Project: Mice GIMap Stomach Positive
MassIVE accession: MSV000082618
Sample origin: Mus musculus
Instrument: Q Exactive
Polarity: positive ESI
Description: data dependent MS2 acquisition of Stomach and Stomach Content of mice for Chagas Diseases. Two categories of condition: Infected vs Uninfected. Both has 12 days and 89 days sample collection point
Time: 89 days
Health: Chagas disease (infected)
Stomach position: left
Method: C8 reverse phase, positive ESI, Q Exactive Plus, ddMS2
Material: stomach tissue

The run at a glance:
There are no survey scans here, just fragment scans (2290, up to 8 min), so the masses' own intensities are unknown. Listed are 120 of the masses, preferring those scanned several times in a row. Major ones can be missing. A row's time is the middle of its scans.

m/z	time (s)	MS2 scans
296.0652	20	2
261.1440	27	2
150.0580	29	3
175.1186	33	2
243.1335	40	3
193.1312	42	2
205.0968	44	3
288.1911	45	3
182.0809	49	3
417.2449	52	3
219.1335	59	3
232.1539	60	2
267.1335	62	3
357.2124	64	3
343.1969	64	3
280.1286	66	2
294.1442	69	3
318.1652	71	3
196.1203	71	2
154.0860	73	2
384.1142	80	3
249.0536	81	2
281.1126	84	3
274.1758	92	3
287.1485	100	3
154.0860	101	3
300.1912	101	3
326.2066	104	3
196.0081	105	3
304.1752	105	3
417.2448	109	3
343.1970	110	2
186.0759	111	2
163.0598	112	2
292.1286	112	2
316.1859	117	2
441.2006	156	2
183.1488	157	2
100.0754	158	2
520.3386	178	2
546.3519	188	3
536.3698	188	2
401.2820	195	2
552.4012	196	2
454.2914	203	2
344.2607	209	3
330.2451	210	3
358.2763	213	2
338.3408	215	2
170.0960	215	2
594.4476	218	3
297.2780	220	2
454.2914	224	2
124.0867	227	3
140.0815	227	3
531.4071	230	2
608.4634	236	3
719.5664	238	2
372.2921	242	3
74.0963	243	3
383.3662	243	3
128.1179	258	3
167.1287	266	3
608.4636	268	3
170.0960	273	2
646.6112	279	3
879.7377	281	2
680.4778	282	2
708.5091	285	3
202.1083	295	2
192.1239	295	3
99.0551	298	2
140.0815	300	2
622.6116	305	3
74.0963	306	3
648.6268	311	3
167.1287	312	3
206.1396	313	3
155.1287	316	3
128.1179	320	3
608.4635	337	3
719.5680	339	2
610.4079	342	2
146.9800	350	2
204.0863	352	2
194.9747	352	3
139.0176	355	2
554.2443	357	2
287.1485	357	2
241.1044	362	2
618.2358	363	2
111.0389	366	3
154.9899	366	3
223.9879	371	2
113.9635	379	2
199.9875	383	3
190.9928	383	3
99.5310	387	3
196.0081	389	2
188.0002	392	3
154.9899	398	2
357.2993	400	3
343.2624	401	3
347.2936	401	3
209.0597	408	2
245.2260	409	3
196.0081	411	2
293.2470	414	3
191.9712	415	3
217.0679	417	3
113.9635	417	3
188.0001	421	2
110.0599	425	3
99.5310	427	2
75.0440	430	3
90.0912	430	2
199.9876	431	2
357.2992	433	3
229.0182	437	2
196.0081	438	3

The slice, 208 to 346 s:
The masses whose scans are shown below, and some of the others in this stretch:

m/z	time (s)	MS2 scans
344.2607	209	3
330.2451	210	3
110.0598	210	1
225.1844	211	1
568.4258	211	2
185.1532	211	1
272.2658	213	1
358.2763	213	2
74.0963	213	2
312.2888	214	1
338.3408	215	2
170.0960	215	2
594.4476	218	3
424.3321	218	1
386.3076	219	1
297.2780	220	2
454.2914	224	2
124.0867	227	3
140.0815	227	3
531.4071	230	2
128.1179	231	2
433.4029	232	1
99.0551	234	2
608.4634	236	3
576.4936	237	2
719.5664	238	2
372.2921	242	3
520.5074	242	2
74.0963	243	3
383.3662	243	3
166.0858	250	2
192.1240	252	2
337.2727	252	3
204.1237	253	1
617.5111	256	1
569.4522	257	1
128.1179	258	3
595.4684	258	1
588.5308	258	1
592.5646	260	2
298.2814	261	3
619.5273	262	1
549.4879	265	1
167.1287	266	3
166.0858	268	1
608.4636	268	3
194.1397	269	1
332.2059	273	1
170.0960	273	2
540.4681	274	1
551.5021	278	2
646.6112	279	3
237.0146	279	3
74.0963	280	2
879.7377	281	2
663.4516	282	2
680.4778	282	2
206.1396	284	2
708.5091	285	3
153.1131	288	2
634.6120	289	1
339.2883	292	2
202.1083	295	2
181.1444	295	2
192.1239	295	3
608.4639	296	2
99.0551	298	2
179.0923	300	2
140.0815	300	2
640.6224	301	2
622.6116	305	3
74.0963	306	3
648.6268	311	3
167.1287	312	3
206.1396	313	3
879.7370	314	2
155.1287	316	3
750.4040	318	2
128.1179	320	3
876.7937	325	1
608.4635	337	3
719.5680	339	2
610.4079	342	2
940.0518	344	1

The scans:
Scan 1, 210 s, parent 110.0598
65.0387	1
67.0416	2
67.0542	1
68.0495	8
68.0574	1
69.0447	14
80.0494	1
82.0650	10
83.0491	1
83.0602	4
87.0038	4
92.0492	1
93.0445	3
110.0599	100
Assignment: Composition C6H8NO+; not identified further.

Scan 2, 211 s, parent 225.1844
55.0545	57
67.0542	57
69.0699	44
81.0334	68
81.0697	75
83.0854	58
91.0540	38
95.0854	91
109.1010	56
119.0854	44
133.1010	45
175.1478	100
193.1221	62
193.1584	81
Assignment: Composition C14H25O2+; not identified further. Estimated probability 0.98. Likely class: Fatty Acyls.
Peak formulas, by exact mass:
  m/z 55.0545 C4H7+ loss of C10H18O2
  m/z 67.0542 C5H7+ loss of C9H18O2
  m/z 69.0699 C5H9+ loss of C9H16O2
  m/z 81.0334 C5H5O+ loss of C9H20O
  m/z 81.0697 C6H9+ loss of C8H16O2
  m/z 83.0854 C6H11+ loss of C8H14O2
  m/z 91.0540 C7H7+
  m/z 95.0854 C7H11+ loss of C7H14O2
  m/z 109.1010 C8H13+ loss of C6H12O2
  m/z 119.0854 C9H11+
  m/z 175.1478 C13H19+
  m/z 193.1584 C13H21O+ loss of CH4O

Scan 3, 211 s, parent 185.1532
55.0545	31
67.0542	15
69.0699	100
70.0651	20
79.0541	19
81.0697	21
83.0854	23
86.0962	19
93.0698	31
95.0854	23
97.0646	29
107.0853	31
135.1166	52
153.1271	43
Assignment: Losses from the precursor: CH4O to 153.1271. Small ions: 153.1271 C10H17O+, 97.0646 C6H9O+, 95.0854 C7H11+, 83.0854 C6H11+, 81.0697 C6H9+, 69.0699 C5H9+, 67.0542 C5H7+, 55.0545 C4H7+.

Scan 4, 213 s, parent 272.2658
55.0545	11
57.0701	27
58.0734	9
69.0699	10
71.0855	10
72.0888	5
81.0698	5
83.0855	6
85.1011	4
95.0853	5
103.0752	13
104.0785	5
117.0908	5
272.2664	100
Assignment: C17H35O2+; most likely C17H34O2 as [M+H]+. No structure assigned. Estimated probability 0.91. Likely class: Fatty Acyls. What was isolated is the M+1 isotope of that ion.

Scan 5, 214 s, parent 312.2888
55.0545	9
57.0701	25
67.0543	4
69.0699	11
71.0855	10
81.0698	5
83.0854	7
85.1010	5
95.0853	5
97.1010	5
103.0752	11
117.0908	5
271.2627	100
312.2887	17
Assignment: Tentative composition C19H38NO2+. Estimated probability 0.75.
Peak formulas, by exact mass:
  m/z 55.0545 C4H7+
  m/z 57.0701 C4H9+
  m/z 69.0699 C5H9+
  m/z 71.0855 C5H11+
  m/z 81.0698 C6H9+
  m/z 83.0854 C6H11+
  m/z 85.1010 C6H13+
  m/z 95.0853 C7H11+
  m/z 97.1010 C7H13+
  m/z 103.0752 C5H11O2+
  m/z 117.0908 C6H13O2+ loss of C13H25N
  m/z 271.2627 C17H35O2+ loss of C2H3N
  m/z 312.2887 C19H38NO2+ (precursor)

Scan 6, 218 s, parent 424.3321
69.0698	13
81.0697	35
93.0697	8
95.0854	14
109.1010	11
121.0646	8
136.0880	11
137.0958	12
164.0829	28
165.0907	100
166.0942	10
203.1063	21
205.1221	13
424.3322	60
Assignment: Precursor ion composition C29H44O2+; no structure assigned.
Peak formulas, by exact mass:
  m/z 69.0698 C5H9+
  m/z 81.0697 C6H9+
  m/z 93.0697 C7H9+
  m/z 95.0854 C7H11+
  m/z 109.1010 C8H13+
  m/z 121.0646 C8H9O+
  m/z 136.0880 C9H12O+•
  m/z 137.0958 C9H13O+
  m/z 164.0829 C10H12O2+•
  m/z 165.0907 C10H13O2+
  m/z 203.1063 C13H15O2+
  m/z 205.1221 C13H17O2+
  m/z 424.3322 C29H44O2+ (precursor)

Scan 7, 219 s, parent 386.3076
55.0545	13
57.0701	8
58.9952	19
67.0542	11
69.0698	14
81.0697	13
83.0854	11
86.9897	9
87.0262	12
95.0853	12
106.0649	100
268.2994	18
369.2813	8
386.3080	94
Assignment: Level 4: C22H43NO2S | [M+H]+.
Peak formulas, by exact mass:
  m/z 55.0545 C4H7+
  m/z 57.0701 C4H9+
  m/z 58.9952 C2H3S+
  m/z 67.0542 C5H7+
  m/z 69.0698 C5H9+
  m/z 81.0697 C6H9+
  m/z 83.0854 C6H11+
  m/z 86.9897 C3H3OS+
  m/z 87.0262 C4H7S+
  m/z 95.0853 C7H11+
  m/z 106.0649 C7H8N+
  m/z 268.2994 C18H38N+ loss of C4H6O2S
  m/z 369.2813 C22H41O2S+ loss of NH3
  m/z 386.3080 C22H44NO2S+ (precursor)

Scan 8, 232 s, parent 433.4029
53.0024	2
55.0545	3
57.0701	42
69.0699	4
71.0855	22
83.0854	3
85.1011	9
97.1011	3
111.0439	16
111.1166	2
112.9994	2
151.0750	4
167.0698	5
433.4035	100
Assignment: C29H53O2+; most likely C29H52O2 as [M+H]+. No structure assigned. Estimated probability 0.77.
Peak formulas, by exact mass:
  m/z 53.0024 C3HO+
  m/z 55.0545 C4H7+
  m/z 57.0701 C4H9+
  m/z 69.0699 C5H9+
  m/z 71.0855 C5H11+
  m/z 83.0854 C6H11+
  m/z 85.1011 C6H13+
  m/z 97.1011 C7H13+
  m/z 111.0439 C6H7O2+
  m/z 111.1166 C8H15+
  m/z 151.0750 C9H11O2+
  m/z 433.4035 C29H53O2+ (precursor)

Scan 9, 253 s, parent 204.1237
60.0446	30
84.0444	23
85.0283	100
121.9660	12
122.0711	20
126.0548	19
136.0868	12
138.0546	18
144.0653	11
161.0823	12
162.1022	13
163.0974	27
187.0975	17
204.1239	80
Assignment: Tentative composition C10H14N5+. A better scan would help confirm this.

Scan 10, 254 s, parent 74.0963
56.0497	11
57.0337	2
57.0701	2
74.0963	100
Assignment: Tentative composition C4H12N+.

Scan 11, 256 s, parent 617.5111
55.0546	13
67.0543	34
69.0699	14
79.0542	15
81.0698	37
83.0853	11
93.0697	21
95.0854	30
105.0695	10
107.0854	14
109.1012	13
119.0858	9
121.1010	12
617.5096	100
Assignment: Tentative composition C39H69O5+.
Peak formulas, by exact mass:
  m/z 55.0546 C4H7+
  m/z 67.0543 C5H7+
  m/z 69.0699 C5H9+
  m/z 79.0542 C6H7+
  m/z 81.0698 C6H9+
  m/z 83.0853 C6H11+
  m/z 93.0697 C7H9+
  m/z 95.0854 C7H11+
  m/z 105.0695 C8H9+
  m/z 107.0854 C8H11+
  m/z 109.1012 C8H13+
  m/z 119.0858 C9H11+
  m/z 121.1010 C9H13+
  m/z 617.5096 C39H69O5+ (precursor)

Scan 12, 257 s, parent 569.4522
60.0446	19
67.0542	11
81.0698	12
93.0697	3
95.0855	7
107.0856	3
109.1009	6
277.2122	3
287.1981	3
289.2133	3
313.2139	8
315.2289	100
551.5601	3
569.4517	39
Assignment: Small ions: 109.1009 C8H13+, 95.0855 C7H11+, 81.0698 C6H9+, 67.0542 C5H7+, 60.0446 C2H6NO+.

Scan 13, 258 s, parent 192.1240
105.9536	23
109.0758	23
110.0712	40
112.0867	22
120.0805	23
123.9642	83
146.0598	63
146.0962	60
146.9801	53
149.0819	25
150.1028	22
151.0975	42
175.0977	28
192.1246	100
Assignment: Tentative composition C9H14N5+. Estimated probability 0.57.
Peak formulas, by exact mass:
  m/z 109.0758 C6H9N2+ loss of C3H5N3
  m/z 110.0712 C5H8N3+ loss of C4H6N2
  m/z 112.0867 C5H10N3+ loss of C4H4N2
  m/z 149.0819 C7H9N4+ loss of C2H5N
  m/z 150.1028 C8H12N3+ loss of CH2N2
  m/z 151.0975 C7H11N4+ loss of C2H3N
  m/z 175.0977 C9H11N4+ loss of NH3
  m/z 192.1246 C9H14N5+ (precursor)

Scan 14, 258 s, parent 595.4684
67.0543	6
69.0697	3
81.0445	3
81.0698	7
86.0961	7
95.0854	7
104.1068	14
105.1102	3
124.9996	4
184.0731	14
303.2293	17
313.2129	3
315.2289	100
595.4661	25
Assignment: [M+Na]+ of C37H64O4; a weak lead is CCCCCC=CCC=CCCCCCCCC(=O)OC(C=CCC=CCCCCCC)CCCCCCC(=O)O or something close to it. Estimated probability 0.55. Likely class: Fatty Acyls.
Peak formulas, by exact mass:
  m/z 67.0543 C5H7+
  m/z 81.0698 C6H9+
  m/z 95.0854 C7H11+
  m/z 303.2293 C18H32NaO2+
  m/z 315.2289 C19H32NaO2+
  m/z 595.4661 C37H64NaO4+ (precursor)

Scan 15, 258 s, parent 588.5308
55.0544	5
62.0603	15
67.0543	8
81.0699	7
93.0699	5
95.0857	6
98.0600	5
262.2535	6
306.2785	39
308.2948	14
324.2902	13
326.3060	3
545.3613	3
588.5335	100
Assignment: C38H70NO3+; most likely C38H69NO3 as [M+H]+. No structure assigned. Estimated probability 0.89. Likely class: Fatty Acyls.
Structure candidates for C38H69NO3 [M+H]+, most likely first:
  CCCCCC=CCC=CCCCCCCCC(=O)NCCOC(=O)CCCCCCCC=CCCCCCCCC (in silico): 19%
  none of these: 81%
Peak formulas, by exact mass:
  m/z 55.0544 C4H7+
  m/z 62.0603 C2H8NO+
  m/z 67.0543 C5H7+
  m/z 81.0699 C6H9+
  m/z 93.0699 C7H9+
  m/z 95.0857 C7H11+
  m/z 98.0600 C5H8NO+
  m/z 306.2785 C20H36NO+
  m/z 308.2948 C20H38NO+
  m/z 324.2902 C20H38NO2+
  m/z 326.3060 C20H40NO2+
  m/z 588.5335 C38H70NO3+ (precursor)

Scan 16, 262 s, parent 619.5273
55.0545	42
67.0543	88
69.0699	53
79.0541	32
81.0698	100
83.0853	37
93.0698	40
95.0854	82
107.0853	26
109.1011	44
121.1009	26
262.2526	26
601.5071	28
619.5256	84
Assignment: C39H71O5+; most likely C39H70O5 as [M+H]+. No structure assigned. Estimated probability 0.80.
Peak formulas, by exact mass:
  m/z 55.0545 C4H7+
  m/z 67.0543 C5H7+
  m/z 69.0699 C5H9+
  m/z 79.0541 C6H7+
  m/z 81.0698 C6H9+
  m/z 83.0853 C6H11+
  m/z 93.0698 C7H9+
  m/z 95.0854 C7H11+
  m/z 107.0853 C8H11+
  m/z 109.1011 C8H13+
  m/z 121.1009 C9H13+
  m/z 619.5256 C39H71O5+ (precursor)

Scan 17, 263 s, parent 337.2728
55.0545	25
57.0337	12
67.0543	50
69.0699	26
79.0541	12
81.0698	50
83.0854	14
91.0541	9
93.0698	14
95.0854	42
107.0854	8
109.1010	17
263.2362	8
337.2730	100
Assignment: Likely the lipid MG 18:2 (C21H38O4, [M+H-H2O]+). Estimated probability 0.70.
Peak formulas, by exact mass:
  m/z 55.0545 C4H7+
  m/z 57.0337 C3H5O+
  m/z 67.0543 C5H7+
  m/z 69.0699 C5H9+
  m/z 79.0541 C6H7+
  m/z 81.0698 C6H9+
  m/z 83.0854 C6H11+
  m/z 91.0541 C7H7+
  m/z 93.0698 C7H9+
  m/z 95.0854 C7H11+
  m/z 107.0854 C8H11+
  m/z 109.1010 C8H13+
  m/z 263.2362 C18H31O+ loss of C3H6O2
  m/z 337.2730 C21H37O3+ (precursor)

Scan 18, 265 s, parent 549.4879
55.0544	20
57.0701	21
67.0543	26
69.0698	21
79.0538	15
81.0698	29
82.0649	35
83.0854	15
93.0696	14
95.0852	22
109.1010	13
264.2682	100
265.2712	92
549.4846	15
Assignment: Small ions: 109.1010 C8H13+, 95.0852 C7H11+, 93.0696 C7H9+, 83.0854 C6H11+, 82.0649 C5H8N+, 81.0698 C6H9+, 79.0538 C6H7+, 69.0698 C5H9+, 67.0543 C5H7+, 57.0701 C4H9+, 55.0544 C4H7+.

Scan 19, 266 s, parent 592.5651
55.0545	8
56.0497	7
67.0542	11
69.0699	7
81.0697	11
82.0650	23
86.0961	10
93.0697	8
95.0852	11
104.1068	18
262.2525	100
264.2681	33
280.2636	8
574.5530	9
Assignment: ceramide; Cer 38:2;O2; C38H73NO3; [M+H]+. Sum composition; the individual chains are not resolved.
Peak formulas, by exact mass:
  m/z 55.0545 C4H7+
  m/z 56.0497 C3H6N+
  m/z 67.0542 C5H7+
  m/z 69.0699 C5H9+
  m/z 81.0697 C6H9+
  m/z 82.0650 C5H8N+
  m/z 93.0697 C7H9+
  m/z 95.0852 C7H11+
  m/z 262.2525 C18H32N+
  m/z 264.2681 C18H34N+
  m/z 280.2636 C18H34NO+
  m/z 574.5530 C38H72NO2+ loss of H2O

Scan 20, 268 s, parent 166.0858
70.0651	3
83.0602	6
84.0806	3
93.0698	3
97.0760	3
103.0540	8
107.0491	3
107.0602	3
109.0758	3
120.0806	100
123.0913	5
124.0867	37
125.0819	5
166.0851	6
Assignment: [M+H]+ of C9H11NO2, probably Phenylalanine, NC(Cc1ccccc1)C(=O)O. Estimated probability 0.88. Likely class: Carboxylic acids and derivatives.
Structure candidates for C9H11NO2 [M+H]+, most likely first:
  Phenylalanine, NC(Cc1ccccc1)C(=O)O: 88%
  none of these: 12%
Peak formulas, by exact mass:
  m/z 103.0540 C8H7+ loss of CH5NO2
  m/z 120.0806 C8H10N+ phenylalanine immonium
  m/z 166.0851 C9H12NO2+ (precursor)

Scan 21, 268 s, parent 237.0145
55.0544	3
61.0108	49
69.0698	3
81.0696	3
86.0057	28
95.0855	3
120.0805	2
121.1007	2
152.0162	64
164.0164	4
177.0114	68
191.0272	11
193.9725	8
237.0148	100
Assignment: Tentatively 2-(4,5-dihydro-1,3-thiazol-2-yl)-1,3-benzothiazol-6-ol, Oc1ccc2nc(C3=NCCS3)sc2c1 (C10H8N2OS2, [M+H]+). Estimated probability 0.52. Likely class: Benzothiazoles.
Structure candidates for C10H8N2OS2 [M+H]+, most likely first:
  2-(4,5-dihydro-1,3-thiazol-2-yl)-1,3-benzothiazol-6-ol, Oc1ccc2nc(C3=NCCS3)sc2c1: 52%
  2-(4,5-dihydro-1,3-thiazol-2-yl)-1,2-benzothiazol-3-one, O=c1c2ccccc2sn1C1=NCCS1: 4%
  2-(4,5-dihydro-1,3-thiazol-2-yl)-1,3-benzothiazol-4-ol, Oc1cccc2sc(C3=NCCS3)nc12: 4%
  none of these: 40%
Peak formulas, by exact mass:
  m/z 61.0108 C2H5S+ loss of C8H4N2OS
  m/z 86.0057 C3H4NS+ loss of C7H5NOS
  m/z 152.0162 C7H6NOS+ loss of C3H3NS
  m/z 164.0164 C8H6NOS+ loss of C2H3NS
  m/z 177.0114 C8H5N2OS+ loss of C2H4S
  m/z 191.0272 C9H7N2OS+ loss of CH2S
  m/z 237.0148 C10H9N2OS2+ (precursor)

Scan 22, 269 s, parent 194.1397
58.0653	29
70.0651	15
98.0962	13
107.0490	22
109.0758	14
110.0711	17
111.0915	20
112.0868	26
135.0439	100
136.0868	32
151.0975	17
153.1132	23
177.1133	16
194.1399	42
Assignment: Tentative composition C9H16N5+. Estimated probability 0.83.
Peak formulas, by exact mass:
  m/z 58.0653 C3H8N+ loss of C6H8N4
  m/z 70.0651 C4H8N+ loss of C5H8N4
  m/z 98.0962 C6H12N+ loss of C3H4N4
  m/z 109.0758 C6H9N2+ loss of C3H7N3
  m/z 110.0711 C5H8N3+ loss of C4H8N2
  m/z 111.0915 C6H11N2+ loss of C3H5N3
  m/z 112.0868 C5H10N3+ loss of C4H6N2
  m/z 136.0868 C7H10N3+ loss of C2H6N2
  m/z 151.0975 C7H11N4+ loss of C2H5N
  m/z 153.1132 C7H13N4+ loss of C2H3N
  m/z 194.1399 C9H16N5+ (precursor)

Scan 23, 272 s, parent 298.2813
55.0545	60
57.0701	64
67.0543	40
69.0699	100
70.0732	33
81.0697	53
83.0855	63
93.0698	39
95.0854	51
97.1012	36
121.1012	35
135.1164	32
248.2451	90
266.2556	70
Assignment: A weak lead: FA 18:1 methyl ester, C19H36O2, [M+H]+. What was isolated is the M+1 isotope of that ion. Estimated probability 0.57.

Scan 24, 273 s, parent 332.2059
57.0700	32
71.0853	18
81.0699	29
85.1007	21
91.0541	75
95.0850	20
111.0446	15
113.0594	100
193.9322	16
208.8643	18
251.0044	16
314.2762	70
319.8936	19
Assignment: Tentative composition C16H30NO6+. A better scan would help confirm this. Estimated probability 0.72.
Peak formulas, by exact mass:
  m/z 57.0700 C4H9+
  m/z 71.0853 C5H11+
  m/z 81.0699 C6H9+
  m/z 85.1007 C6H13+
  m/z 91.0541 C7H7+
  m/z 95.0850 C7H11+
  m/z 111.0446 C6H7O2+
  m/z 113.0594 C6H9O2+

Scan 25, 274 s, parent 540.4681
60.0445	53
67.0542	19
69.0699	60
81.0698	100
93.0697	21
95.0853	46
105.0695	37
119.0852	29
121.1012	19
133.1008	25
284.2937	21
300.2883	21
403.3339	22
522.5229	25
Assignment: Small ions: 133.1008 C10H13+, 121.1012 C9H13+, 119.0852 C9H11+, 105.0695 C8H9+, 95.0853 C7H11+, 93.0697 C7H9+, 81.0698 C6H9+, 69.0699 C5H9+, 67.0542 C5H7+, 60.0445 C2H6NO+.

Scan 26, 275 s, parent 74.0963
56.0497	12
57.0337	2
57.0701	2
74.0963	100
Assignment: Tentative composition C4H12N+.

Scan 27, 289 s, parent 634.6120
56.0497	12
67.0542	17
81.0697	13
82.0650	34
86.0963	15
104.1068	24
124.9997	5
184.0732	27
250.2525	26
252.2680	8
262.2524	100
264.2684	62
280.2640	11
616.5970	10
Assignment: Level 3: Cer 41:2;O2 | C41H79NO3 | [M+H]+. Only the total of carbons and double bonds is known.
Peak formulas, by exact mass:
  m/z 56.0497 C3H6N+
  m/z 67.0542 C5H7+
  m/z 81.0697 C6H9+
  m/z 82.0650 C5H8N+
  m/z 250.2525 C17H32N+
  m/z 252.2680 C17H34N+
  m/z 262.2524 C18H32N+
  m/z 264.2684 C18H34N+
  m/z 280.2640 C18H34NO+

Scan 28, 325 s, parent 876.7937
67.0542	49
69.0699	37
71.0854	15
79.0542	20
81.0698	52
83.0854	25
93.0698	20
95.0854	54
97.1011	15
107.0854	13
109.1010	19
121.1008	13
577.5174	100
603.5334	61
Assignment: Small ions: 121.1008 C9H13+, 109.1010 C8H13+, 107.0854 C8H11+, 97.1011 C7H13+, 95.0854 C7H11+, 93.0698 C7H9+, 83.0854 C6H11+, 81.0698 C6H9+, 79.0542 C6H7+, 71.0854 C5H11+, 69.0699 C5H9+, 67.0542 C5H7+.

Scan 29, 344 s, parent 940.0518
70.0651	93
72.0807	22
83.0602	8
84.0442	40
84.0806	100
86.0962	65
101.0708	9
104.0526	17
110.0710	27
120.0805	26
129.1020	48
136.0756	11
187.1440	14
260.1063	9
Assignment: Small ions: 136.0756 C8H10NO+, 129.1020 C6H13N2O+, 120.0805 C8H10N+, 110.0710 C5H8N3+, 101.0708 C4H9N2O+, 86.0962 C5H12N+, 84.0806 C5H10N+, 84.0442 C4H6NO+, 83.0602 C4H7N2+, 72.0807 C4H10N+, 70.0651 C4H8N+. Often a marker: 120.0805 (phenylalanine immonium), 110.0710 (histidine immonium), 84.0806 (lysine or pipecolate immonium); isomers are possible.

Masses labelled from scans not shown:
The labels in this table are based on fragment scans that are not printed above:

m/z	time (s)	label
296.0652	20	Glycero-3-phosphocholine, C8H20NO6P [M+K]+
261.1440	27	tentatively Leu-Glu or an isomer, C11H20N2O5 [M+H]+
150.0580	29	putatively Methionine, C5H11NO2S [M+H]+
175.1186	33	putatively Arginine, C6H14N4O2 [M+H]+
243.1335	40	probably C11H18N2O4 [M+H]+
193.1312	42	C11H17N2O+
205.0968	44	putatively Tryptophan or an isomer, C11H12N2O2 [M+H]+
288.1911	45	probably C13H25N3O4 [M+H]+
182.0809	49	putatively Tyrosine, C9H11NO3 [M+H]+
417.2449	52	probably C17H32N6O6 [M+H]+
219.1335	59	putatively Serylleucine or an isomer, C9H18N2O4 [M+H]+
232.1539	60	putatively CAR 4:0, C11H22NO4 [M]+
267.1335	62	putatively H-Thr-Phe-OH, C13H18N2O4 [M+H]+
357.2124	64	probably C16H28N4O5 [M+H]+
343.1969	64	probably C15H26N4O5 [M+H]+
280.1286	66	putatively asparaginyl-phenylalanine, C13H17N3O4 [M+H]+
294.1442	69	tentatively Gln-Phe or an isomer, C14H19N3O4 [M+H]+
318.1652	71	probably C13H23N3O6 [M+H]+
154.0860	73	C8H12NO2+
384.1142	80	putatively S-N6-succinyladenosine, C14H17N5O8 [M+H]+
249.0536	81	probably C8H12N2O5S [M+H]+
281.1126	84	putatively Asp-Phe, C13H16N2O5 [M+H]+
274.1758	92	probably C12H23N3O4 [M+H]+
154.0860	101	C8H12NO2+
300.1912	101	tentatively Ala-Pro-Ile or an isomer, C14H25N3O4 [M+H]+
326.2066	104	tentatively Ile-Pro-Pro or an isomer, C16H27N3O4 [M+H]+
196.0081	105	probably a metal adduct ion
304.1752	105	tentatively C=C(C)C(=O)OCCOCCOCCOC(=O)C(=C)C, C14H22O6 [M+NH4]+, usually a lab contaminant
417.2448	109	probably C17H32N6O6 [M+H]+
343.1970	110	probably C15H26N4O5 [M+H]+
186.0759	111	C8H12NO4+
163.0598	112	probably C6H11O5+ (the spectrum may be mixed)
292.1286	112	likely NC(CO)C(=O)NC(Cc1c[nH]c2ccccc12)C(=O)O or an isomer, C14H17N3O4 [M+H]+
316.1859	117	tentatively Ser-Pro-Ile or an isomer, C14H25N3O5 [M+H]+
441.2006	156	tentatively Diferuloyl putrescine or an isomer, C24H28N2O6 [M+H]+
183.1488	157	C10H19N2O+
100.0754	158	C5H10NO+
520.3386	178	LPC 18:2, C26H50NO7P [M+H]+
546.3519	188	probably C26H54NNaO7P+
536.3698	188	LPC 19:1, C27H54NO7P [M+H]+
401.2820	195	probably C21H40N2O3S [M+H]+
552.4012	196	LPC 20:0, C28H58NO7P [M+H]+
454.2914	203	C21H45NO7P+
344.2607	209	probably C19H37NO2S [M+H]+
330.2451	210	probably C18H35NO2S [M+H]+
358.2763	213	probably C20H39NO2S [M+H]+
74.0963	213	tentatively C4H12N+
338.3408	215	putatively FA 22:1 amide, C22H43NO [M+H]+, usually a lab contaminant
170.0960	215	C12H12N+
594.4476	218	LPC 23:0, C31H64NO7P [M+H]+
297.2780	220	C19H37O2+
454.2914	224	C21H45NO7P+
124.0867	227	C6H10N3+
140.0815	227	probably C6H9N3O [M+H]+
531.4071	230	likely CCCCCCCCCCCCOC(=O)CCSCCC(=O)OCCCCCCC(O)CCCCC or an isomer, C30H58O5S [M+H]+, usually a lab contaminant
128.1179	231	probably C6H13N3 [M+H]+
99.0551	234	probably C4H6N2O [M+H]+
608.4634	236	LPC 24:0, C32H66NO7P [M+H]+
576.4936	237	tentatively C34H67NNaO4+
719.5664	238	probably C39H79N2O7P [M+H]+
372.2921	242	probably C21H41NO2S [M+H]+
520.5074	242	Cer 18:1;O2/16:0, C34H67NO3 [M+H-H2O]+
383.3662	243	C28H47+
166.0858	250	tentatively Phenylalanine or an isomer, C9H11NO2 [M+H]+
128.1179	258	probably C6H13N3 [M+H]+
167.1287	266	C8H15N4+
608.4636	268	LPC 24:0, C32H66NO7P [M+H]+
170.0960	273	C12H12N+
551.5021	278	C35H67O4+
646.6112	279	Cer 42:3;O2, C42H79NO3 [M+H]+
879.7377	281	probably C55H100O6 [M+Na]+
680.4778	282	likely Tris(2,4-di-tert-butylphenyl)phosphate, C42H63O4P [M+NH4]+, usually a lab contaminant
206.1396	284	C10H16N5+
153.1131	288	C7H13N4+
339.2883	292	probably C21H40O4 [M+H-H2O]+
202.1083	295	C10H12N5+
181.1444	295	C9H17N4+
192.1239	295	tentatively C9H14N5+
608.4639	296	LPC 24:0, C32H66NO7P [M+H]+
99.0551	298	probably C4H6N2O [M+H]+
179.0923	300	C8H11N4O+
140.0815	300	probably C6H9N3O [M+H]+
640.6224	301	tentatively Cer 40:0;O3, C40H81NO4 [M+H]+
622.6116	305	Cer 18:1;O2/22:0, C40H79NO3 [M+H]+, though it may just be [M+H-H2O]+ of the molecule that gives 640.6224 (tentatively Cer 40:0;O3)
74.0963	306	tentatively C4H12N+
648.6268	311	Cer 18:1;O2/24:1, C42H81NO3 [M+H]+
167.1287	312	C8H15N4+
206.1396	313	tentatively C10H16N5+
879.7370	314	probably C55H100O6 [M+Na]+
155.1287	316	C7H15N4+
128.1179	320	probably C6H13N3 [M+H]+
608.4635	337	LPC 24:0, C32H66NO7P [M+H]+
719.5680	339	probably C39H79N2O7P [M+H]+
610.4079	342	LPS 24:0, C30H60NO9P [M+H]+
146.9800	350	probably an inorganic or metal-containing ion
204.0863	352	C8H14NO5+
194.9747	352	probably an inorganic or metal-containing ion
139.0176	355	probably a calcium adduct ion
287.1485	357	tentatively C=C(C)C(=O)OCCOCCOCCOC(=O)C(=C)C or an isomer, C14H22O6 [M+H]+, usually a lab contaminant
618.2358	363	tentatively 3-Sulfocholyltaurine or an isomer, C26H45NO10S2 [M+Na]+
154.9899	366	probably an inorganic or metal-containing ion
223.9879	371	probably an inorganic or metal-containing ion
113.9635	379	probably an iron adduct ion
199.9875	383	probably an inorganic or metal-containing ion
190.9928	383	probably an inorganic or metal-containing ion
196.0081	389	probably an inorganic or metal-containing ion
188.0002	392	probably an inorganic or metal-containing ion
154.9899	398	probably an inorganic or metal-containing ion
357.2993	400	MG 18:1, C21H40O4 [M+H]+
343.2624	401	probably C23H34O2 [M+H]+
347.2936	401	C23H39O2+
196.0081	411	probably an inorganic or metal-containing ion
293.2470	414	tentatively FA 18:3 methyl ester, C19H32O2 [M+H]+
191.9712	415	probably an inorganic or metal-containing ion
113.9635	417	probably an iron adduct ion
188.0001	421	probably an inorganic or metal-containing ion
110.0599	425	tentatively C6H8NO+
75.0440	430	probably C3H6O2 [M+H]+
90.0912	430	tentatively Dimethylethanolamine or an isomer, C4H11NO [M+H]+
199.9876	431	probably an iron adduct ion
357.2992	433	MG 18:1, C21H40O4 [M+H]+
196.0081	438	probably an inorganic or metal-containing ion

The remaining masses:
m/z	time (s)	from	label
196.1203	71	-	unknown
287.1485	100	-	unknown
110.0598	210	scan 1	probably C6H8NO+
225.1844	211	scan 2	C14H25O2+
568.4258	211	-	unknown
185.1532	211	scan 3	unknown
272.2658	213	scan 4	perhaps an isotope peak of C17H35O2+
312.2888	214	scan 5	tentatively C19H38NO2+
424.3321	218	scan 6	C29H44O2+
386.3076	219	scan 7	probably C22H43NO2S [M+H]+
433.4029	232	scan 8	probably C29H52O2 [M+H]+
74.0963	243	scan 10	tentatively C4H12N+
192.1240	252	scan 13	tentatively C9H14N5+
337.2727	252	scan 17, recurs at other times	likely MG 18:2, C21H38O4 [M+H-H2O]+ (perhaps background, or a peak's tail)
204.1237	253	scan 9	tentatively C10H14N5+
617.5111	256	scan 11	tentatively C39H69O5+
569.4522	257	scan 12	unknown
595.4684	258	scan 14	tentatively CCCCCC=CCC=CCCCCCCCC(=O)OC(C=CCC=CCCCCCC)CCCCCCC(=O)O or an isomer, C37H64O4 [M+Na]+
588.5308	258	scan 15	probably C38H69NO3 [M+H]+
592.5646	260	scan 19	Cer 38:2;O2, C38H73NO3 [M+H]+
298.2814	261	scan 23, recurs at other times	perhaps an isotope peak of C19H37O2+ (perhaps background, or a peak's tail)
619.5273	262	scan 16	probably C39H70O5 [M+H]+
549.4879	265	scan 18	unknown
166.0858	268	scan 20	likely Phenylalanine, C9H11NO2 [M+H]+
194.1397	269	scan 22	tentatively C9H16N5+
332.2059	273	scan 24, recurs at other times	tentatively C16H30NO6+ (perhaps background, or a peak's tail)
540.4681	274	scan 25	unknown
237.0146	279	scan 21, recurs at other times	tentatively 2-(4,5-dihydro-1,3-thiazol-2-yl)-1,3-benzothiazol-6-ol, C10H8N2OS2 [M+H]+ (perhaps background, or a peak's tail)
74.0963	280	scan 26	tentatively C4H12N+
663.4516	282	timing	probably [M+H]+ of the molecule that gives 680.4778 (likely Tris(2,4-di-tert-butylphenyl)phosphate), usually a lab contaminant
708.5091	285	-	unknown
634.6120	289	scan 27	Cer 41:2;O2, C41H79NO3 [M+H]+
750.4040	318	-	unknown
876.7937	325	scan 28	unknown
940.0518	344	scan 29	unknown
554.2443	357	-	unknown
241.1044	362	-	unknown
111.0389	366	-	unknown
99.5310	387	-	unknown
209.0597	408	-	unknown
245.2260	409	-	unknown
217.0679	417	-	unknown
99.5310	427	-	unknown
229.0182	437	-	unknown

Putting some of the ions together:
- At 282 s, 2 masses probably come from one molecule, likely Tris(2,4-di-tert-butylphenyl)phosphate (C42H63O4P), usually a lab contaminant: 680.4778 [M+NH4]+ and 663.4516 [M+H]+.